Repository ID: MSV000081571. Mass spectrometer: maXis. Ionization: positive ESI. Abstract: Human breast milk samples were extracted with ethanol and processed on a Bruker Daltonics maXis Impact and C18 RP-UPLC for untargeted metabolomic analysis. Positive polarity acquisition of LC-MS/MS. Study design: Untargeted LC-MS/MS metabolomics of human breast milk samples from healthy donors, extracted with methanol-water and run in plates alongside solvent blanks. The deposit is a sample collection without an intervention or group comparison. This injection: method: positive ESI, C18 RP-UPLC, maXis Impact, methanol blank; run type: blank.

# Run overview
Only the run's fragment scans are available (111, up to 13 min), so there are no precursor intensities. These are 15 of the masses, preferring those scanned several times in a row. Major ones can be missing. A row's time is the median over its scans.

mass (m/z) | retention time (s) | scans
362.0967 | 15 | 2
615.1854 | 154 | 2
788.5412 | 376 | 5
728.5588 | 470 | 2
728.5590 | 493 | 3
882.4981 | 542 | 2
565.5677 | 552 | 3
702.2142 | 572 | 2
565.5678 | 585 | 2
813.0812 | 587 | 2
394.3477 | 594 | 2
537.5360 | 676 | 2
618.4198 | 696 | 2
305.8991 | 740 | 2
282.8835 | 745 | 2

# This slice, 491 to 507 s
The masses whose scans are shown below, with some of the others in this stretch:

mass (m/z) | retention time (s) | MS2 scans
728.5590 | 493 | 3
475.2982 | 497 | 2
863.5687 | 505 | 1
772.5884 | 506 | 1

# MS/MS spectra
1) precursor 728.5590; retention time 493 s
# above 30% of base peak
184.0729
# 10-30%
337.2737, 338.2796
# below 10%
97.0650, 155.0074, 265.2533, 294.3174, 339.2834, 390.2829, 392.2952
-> Tentative composition C41H79NO7P+.
Fragment ions: 97.0650: C6H9O+ | 184.0729: C5H15NO4P+ | 265.2533: C18H33O+ | 337.2737: C21H37O3+ | 392.2952: C27H38NO+

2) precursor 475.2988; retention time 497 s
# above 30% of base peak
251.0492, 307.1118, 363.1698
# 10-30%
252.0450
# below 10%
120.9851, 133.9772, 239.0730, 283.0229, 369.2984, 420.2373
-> The ion is C28H44O4P+. A better scan would help confirm this.

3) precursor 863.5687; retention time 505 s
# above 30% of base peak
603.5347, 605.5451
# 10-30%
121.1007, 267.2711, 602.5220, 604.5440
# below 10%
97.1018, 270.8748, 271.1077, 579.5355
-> Tentative composition C45H84O13P+. A better scan would help confirm this.
Fragment ions: 97.1018: C7H13+ | 121.1007: C9H13+ | 579.5355: C37H71O4+ | 603.5347: C39H71O4+ | 604.5440: C39H72O4+•

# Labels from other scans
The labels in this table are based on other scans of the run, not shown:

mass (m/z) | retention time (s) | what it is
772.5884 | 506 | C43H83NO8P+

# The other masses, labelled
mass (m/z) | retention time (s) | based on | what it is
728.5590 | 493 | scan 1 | tentatively C41H79NO7P+
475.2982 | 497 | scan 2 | probably C28H44O4P+
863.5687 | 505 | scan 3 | tentatively C45H84O13P+